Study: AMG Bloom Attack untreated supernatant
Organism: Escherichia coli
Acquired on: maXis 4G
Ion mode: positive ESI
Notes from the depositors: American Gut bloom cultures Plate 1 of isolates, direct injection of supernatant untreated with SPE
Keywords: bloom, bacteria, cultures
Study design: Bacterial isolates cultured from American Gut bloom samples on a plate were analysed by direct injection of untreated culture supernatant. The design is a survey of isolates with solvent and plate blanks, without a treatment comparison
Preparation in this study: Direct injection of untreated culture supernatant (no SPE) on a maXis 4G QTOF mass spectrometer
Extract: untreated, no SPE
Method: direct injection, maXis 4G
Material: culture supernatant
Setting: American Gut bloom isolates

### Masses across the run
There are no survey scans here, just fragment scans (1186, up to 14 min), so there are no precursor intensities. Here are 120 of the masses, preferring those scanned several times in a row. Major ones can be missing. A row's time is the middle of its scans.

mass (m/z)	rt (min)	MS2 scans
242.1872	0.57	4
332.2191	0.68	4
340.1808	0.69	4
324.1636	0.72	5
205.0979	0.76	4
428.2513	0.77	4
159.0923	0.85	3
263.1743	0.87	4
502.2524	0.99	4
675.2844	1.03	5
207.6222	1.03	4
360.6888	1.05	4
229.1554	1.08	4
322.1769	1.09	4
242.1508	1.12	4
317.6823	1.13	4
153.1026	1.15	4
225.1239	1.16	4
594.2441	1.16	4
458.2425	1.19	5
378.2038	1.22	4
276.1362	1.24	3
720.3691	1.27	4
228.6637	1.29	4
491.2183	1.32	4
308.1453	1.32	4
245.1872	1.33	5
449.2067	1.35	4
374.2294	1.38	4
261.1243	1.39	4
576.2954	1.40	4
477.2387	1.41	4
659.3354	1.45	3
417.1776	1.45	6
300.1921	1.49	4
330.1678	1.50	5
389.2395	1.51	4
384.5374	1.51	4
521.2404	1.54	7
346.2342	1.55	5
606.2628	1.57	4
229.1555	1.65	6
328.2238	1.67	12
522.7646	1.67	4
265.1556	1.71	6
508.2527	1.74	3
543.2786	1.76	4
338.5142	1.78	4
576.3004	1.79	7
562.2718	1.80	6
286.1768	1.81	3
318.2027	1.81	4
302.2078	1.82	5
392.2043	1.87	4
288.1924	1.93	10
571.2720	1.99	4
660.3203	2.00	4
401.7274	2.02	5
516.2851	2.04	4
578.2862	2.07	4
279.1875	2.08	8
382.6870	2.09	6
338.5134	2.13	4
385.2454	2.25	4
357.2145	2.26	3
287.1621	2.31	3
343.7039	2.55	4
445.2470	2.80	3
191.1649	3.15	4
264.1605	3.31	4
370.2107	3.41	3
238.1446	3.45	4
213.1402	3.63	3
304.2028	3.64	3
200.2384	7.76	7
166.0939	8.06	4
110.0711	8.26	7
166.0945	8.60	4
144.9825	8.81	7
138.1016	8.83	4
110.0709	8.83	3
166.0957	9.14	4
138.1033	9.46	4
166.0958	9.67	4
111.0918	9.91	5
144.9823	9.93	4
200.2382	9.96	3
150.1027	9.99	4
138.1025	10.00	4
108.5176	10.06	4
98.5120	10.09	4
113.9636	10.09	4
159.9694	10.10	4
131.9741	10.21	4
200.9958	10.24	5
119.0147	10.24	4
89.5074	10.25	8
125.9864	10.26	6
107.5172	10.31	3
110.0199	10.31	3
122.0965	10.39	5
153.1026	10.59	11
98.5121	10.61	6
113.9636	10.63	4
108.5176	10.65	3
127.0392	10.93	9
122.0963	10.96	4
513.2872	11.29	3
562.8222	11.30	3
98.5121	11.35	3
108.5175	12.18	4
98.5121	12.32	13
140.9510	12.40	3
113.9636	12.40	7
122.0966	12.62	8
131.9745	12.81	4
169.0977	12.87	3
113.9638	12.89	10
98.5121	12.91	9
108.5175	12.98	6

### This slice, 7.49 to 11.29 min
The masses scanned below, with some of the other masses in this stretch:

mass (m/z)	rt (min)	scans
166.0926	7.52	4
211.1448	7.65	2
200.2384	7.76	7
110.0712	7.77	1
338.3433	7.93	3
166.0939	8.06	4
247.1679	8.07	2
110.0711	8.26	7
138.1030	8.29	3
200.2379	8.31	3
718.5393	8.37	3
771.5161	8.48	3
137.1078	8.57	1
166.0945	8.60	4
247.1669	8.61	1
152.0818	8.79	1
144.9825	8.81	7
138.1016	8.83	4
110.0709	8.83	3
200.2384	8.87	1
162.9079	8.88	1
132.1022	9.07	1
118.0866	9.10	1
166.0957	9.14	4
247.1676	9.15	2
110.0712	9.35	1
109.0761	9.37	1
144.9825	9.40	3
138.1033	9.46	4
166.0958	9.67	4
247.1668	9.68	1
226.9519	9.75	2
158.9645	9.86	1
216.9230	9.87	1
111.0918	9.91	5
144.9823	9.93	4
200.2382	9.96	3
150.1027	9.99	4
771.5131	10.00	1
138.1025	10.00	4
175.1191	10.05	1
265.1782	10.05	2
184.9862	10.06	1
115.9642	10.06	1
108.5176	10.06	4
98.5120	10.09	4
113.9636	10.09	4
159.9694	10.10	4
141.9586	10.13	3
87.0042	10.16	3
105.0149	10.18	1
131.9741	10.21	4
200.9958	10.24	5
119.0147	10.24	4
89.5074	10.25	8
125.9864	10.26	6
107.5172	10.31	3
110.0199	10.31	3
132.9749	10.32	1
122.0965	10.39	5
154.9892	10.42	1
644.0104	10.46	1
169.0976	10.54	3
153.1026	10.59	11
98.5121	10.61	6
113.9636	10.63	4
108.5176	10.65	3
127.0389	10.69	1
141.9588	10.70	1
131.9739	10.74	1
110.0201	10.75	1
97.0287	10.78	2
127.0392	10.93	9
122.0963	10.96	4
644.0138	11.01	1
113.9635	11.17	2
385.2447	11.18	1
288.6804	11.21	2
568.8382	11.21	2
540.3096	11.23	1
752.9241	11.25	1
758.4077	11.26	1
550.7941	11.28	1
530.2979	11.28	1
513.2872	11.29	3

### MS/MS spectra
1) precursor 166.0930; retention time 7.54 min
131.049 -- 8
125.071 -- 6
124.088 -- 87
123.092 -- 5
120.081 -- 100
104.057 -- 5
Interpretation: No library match. Formula: undetermined.

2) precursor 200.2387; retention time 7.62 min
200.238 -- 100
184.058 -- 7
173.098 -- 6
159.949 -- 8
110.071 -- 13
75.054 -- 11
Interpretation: Tentative composition C13H30N+.

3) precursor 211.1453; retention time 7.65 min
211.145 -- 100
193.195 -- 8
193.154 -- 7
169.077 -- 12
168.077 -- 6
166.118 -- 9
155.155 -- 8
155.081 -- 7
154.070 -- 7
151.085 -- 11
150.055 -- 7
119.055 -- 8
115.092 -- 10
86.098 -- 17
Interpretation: Tentative composition C11H19N2O2+. This scan alone may not settle the call.

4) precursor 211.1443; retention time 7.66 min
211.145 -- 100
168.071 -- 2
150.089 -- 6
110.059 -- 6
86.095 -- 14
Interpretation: Ion C11H19N2O2+, likely [M+H]+ of C11H18N2O2; structure open.

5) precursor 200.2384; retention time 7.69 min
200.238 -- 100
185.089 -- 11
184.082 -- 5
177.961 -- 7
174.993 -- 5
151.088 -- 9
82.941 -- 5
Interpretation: Tentative composition C13H30N+.

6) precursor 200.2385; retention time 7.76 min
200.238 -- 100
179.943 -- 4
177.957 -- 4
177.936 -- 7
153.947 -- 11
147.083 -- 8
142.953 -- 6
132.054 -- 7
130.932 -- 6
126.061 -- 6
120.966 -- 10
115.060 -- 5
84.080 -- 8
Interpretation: Tentative composition C13H30N+. This scan alone may not settle the call.

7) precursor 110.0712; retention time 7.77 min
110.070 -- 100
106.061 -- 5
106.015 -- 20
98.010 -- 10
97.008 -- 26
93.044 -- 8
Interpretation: Tentative composition C5H8N3+. This scan alone may not settle the call.

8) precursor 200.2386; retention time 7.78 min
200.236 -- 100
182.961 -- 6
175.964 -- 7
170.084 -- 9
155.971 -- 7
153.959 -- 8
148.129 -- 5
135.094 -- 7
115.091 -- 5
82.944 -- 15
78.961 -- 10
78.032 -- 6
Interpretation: The ion is C13H30N+. This scan alone may not settle the call.

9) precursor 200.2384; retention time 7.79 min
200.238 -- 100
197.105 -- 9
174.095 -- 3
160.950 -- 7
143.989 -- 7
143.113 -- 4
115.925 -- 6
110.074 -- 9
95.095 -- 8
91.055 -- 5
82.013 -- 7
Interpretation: Tentative composition C13H30N+. This scan alone may not settle the call.

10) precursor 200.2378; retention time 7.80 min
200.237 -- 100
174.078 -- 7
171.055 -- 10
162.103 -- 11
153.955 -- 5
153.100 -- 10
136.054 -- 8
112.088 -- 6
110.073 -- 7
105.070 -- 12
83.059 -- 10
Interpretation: Tentative composition C13H30N+.

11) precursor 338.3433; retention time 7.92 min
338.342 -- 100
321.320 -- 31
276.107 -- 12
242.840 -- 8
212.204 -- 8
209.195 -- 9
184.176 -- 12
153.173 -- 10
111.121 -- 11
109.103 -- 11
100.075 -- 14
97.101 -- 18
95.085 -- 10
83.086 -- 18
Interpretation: The ion is C22H44NO+.

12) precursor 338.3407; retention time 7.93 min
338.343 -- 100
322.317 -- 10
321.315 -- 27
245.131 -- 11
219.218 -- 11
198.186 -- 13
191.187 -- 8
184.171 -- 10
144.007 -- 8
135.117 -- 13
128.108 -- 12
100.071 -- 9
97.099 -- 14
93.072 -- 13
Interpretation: Probably FA 22:1 amide, C22H43NO, as [M+H]+.

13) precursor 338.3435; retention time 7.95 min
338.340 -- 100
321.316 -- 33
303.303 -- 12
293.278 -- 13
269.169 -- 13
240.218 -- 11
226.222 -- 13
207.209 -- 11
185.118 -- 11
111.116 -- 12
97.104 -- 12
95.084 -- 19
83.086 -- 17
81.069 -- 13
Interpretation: Tentatively the lipid FA 22:1 amide (C22H43NO, [M+H]+).

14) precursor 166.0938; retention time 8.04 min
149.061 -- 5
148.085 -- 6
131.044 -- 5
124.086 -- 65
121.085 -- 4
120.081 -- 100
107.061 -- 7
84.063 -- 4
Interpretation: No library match. Formula: undetermined. Fragments with one fitting formula: 124.086 C6H10N3+.

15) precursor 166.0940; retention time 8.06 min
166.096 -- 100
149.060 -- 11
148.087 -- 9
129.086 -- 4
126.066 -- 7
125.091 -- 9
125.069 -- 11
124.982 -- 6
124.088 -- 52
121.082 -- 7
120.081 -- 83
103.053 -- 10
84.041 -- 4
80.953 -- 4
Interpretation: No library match. Formula: undetermined.

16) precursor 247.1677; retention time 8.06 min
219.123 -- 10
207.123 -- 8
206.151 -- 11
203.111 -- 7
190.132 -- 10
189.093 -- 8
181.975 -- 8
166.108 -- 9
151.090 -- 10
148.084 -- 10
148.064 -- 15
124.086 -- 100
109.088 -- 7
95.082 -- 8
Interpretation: Tentative composition C12H19N6+. This scan alone may not settle the call. (p = 0.90).
Peaks: m/z 124.086 C6H10N3+

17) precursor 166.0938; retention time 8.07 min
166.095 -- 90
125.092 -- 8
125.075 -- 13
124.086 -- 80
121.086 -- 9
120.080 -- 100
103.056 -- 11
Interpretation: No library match. Formula: undetermined. Fragments with one fitting formula: 124.086 C6H10N3+.

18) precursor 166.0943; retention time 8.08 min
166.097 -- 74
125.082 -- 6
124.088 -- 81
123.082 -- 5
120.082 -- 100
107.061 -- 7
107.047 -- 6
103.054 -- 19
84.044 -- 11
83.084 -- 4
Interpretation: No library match. Formula: undetermined. Fragments with one fitting formula: 84.044 C4H6NO+.

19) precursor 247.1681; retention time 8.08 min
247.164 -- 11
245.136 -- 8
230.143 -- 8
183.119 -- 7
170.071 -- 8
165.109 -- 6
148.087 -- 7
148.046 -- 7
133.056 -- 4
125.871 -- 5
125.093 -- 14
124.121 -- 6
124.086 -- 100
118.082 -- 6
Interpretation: The ion is C12H19N6+. This scan alone may not settle the call. (p = 0.96).
Peaks: m/z 124.086 C6H10N3+; m/z 148.087 C8H10N3+ loss of C4H9N3; m/z 247.164 C12H19N6+ (precursor)

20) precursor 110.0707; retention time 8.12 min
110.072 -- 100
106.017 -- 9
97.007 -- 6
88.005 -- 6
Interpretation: Ion C5H8N3+, likely [M+H]+ of C5H7N3; structure open.

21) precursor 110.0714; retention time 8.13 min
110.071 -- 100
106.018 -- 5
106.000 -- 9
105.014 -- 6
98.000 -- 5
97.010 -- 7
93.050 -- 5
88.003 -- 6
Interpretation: The ion is C5H8N3+. This scan alone may not settle the call.

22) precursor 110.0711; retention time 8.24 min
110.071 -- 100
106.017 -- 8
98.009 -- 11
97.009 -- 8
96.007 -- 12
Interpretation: Tentative composition C5H8N3+.

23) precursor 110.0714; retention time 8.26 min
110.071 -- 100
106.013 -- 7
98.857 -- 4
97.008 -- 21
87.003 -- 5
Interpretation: Ion C5H8N3+, likely [M+H]+ of C5H7N3; structure open.

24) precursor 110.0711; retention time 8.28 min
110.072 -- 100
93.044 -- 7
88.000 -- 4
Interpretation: Ion C5H8N3+, likely [M+H]+ of C5H7N3; structure open. This scan alone may not settle the call. (p = 0.88).
Peaks: m/z 93.044 C5H5N2+ loss of NH3; m/z 110.072 C5H8N3+ (precursor)
Ranked candidates for C5H7N3 [M+H]+: 3,4-diaminopyridine, N=c1cc[nH]cc1N (0.35); 2-amino-4-methylpyrimidine, Cc1ccnc(N)n1 (0.08); Brunfelsamidine, [H]N=C(N)c1cc[nH]c1 (0.04); other (0.53)

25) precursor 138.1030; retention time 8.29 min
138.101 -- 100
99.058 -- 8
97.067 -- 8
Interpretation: Tentative composition C7H12N3+. This scan alone may not settle the call.

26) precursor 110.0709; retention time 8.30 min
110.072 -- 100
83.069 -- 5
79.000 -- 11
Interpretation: The ion is C5H8N3+. This scan alone may not settle the call.

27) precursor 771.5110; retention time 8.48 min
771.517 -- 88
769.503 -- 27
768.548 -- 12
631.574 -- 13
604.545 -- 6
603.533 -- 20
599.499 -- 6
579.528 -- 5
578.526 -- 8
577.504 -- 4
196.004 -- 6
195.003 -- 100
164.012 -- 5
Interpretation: Ion C40H77NaO10P+, likely [M+Na]+ of C40H77O10P; structure open. (p = 0.84). Likely class: Glycerophospholipids. This scan alone may not settle the call.
Peaks: m/z 195.003 C3H9NaO6P+; m/z 771.517 C40H77NaO10P+ (precursor)

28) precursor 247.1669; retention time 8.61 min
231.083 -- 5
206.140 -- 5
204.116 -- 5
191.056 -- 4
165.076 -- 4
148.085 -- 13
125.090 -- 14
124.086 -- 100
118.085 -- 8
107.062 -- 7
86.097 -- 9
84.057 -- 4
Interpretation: Tentative composition C12H19N6+. This scan alone may not settle the call. (p = 0.90).
Peaks: m/z 86.097 C5H12N+; m/z 124.086 C6H10N3+; m/z 206.140 C10H16N5+ loss of C2H3N

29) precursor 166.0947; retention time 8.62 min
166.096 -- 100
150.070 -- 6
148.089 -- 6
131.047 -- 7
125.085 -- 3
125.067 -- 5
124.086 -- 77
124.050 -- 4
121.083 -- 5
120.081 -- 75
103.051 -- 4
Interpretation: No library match. Formula: undetermined. Fragments with one fitting formula: 124.086 C6H10N3+.

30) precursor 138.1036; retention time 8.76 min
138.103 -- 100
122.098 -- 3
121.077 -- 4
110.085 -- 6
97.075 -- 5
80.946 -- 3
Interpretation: Tentative composition C7H12N3+.

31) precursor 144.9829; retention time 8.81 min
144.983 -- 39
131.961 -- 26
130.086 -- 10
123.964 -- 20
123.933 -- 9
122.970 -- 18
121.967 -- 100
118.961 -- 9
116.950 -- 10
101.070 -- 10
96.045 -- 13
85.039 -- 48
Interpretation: Likely inorganic or metal-containing ion. (p = 0.80)

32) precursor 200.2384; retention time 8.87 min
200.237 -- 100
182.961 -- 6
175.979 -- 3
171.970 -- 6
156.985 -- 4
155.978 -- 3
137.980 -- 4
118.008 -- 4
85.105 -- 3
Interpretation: Tentative composition C13H30N+. This scan alone may not settle the call.

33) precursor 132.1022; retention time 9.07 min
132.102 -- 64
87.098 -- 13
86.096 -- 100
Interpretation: Ion C6H14NO2+, likely [M+H]+ of C6H13NO2; structure open. (p = 0.92). Likely class: Carboxylic acids and derivatives. This scan alone may not settle the call.
Peaks: m/z 86.096 C5H12N+ loss of CH2O2; m/z 132.102 C6H14NO2+ (precursor)
Ranked candidates for C6H13NO2 [M+H]+: 2-(propylamino)propanoic acid, CCCNC(C)C(=O)O (0.09); Leucine, CC(C)CC(N)C(=O)O (0.08); other (0.83)

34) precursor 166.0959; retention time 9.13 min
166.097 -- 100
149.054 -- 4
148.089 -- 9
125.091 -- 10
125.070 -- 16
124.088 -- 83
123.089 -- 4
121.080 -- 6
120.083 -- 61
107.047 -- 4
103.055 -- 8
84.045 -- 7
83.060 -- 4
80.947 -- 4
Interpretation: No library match. Formula: undetermined. Fragments with one fitting formula: 84.045 C4H6NO+.

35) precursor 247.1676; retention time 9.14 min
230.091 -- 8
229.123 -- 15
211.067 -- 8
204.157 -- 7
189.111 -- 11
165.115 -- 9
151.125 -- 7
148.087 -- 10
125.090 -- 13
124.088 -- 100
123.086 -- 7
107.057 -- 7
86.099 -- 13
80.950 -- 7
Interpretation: Tentative composition C12H19N6+. This scan alone may not settle the call. (p = 0.90).
Peaks: m/z 124.088 C6H10N3+; m/z 148.087 C8H10N3+ loss of C4H9N3

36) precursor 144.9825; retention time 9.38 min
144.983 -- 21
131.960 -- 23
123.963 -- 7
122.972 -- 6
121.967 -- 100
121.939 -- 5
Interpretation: Likely inorganic or metal-containing ion. (p = 0.80)

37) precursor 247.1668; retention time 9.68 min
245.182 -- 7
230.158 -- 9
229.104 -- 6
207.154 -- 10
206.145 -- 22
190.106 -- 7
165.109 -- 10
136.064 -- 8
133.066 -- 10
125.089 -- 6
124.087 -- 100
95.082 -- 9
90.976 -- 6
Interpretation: The ion is C12H19N6+. This scan alone may not settle the call. (p = 0.97).
Peaks: m/z 124.087 C6H10N3+

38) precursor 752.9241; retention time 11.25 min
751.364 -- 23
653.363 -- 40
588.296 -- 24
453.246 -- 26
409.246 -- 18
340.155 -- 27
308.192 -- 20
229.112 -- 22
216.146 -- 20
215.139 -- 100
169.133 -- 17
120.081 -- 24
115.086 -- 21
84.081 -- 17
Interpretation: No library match. Formula: undetermined. Fragments with one fitting formula: 120.081 C8H10N+, 115.086 C5H11N2O+, 84.081 C5H10N+. Possible markers: 120.081 (phenylalanine immonium), 84.081 (lysine or pipecolate immonium).

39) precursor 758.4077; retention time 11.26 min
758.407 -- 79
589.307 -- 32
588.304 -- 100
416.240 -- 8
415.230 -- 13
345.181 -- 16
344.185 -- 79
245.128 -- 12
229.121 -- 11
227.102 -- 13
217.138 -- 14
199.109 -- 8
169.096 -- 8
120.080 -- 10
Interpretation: Ion C37H56N7O10+, likely [M+H]+ of C37H55N7O10; structure open. (p = 0.84). Likely class: Carboxylic acids and derivatives.
Peaks: m/z 120.080 C8H10N+; m/z 169.096 C8H13N2O2+; m/z 199.109 C9H15N2O3+; m/z 245.128 C14H17N2O2+; m/z 758.407 C37H56N7O10+ (precursor)
Ranked candidates for C37H55N7O10 [M+H]+: CC(NC(=O)C(N)C(C)C)C(=O)N1CCCC1C(=O)NC(Cc1ccccc1)C(=O)N1CCCC1C(=O)NC(CCC(=O)O)C(=O)NC(C(=O)O)C(C)C (in silico) (0.22); other (0.78)

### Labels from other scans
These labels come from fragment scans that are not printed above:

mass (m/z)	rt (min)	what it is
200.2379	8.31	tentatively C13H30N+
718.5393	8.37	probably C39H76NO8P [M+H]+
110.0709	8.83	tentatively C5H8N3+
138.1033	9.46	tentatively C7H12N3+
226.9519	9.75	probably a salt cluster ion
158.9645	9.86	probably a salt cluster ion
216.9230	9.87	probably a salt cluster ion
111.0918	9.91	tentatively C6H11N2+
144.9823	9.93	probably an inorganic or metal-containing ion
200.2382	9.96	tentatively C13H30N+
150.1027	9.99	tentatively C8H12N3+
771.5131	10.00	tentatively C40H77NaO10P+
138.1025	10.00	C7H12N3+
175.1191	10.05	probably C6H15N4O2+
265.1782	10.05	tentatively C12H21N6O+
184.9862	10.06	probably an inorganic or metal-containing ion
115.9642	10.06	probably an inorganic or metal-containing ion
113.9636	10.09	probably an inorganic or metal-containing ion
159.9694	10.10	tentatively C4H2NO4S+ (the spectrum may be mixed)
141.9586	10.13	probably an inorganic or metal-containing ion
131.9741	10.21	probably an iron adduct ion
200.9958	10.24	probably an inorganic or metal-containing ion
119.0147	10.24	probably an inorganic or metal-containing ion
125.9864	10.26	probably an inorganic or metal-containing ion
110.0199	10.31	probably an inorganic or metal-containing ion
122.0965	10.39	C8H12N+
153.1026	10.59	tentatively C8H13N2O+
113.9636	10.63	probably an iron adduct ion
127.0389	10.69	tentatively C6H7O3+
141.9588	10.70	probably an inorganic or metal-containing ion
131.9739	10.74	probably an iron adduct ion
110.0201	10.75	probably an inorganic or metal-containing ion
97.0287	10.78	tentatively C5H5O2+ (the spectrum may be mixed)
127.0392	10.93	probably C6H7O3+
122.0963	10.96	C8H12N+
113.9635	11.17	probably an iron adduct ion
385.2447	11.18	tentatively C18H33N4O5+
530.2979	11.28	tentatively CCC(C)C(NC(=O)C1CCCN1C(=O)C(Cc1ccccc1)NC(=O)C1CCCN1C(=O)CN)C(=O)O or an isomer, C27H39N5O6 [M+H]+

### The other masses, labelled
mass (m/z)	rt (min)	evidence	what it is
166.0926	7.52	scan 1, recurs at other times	not assigned (perhaps background, or a peak's tail)
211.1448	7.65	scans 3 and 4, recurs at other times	probably C11H18N2O2 [M+H]+ (perhaps background, or a peak's tail)
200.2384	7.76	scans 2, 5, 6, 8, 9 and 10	tentatively C13H30N+
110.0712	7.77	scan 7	tentatively C5H8N3+
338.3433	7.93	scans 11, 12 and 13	likely FA 22:1 amide, C22H43NO [M+H]+, usually a lab contaminant
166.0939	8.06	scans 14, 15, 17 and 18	not assigned
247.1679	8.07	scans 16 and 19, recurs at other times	tentatively C12H19N6+ (perhaps background, or a peak's tail)
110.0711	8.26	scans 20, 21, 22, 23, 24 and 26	probably C5H7N3 [M+H]+
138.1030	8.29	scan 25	tentatively C7H12N3+
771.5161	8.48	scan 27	probably C40H77O10P [M+Na]+
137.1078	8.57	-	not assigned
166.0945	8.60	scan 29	not assigned
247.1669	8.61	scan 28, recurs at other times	tentatively C12H19N6+ (perhaps background, or a peak's tail)
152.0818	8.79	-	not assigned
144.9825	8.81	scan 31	probably an inorganic or metal-containing ion
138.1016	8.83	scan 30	tentatively C7H12N3+
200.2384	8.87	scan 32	tentatively C13H30N+
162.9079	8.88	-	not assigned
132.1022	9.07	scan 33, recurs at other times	probably C6H13NO2 [M+H]+ (perhaps background, or a peak's tail)
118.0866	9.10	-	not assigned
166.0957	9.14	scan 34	not assigned
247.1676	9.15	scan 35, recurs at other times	tentatively C12H19N6+ (perhaps background, or a peak's tail)
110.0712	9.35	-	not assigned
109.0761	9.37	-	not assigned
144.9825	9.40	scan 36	probably an inorganic or metal-containing ion
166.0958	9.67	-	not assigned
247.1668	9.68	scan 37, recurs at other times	probably C12H19N6+ (perhaps background, or a peak's tail)
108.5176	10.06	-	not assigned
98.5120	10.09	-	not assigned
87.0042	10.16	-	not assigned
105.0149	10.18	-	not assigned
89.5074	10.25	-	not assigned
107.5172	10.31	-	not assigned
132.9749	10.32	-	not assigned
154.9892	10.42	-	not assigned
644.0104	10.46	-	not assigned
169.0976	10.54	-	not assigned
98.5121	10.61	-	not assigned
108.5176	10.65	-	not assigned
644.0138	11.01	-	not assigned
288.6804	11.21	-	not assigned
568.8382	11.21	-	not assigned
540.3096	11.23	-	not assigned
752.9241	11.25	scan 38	not assigned
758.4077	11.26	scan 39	probably C37H55N7O10 [M+H]+
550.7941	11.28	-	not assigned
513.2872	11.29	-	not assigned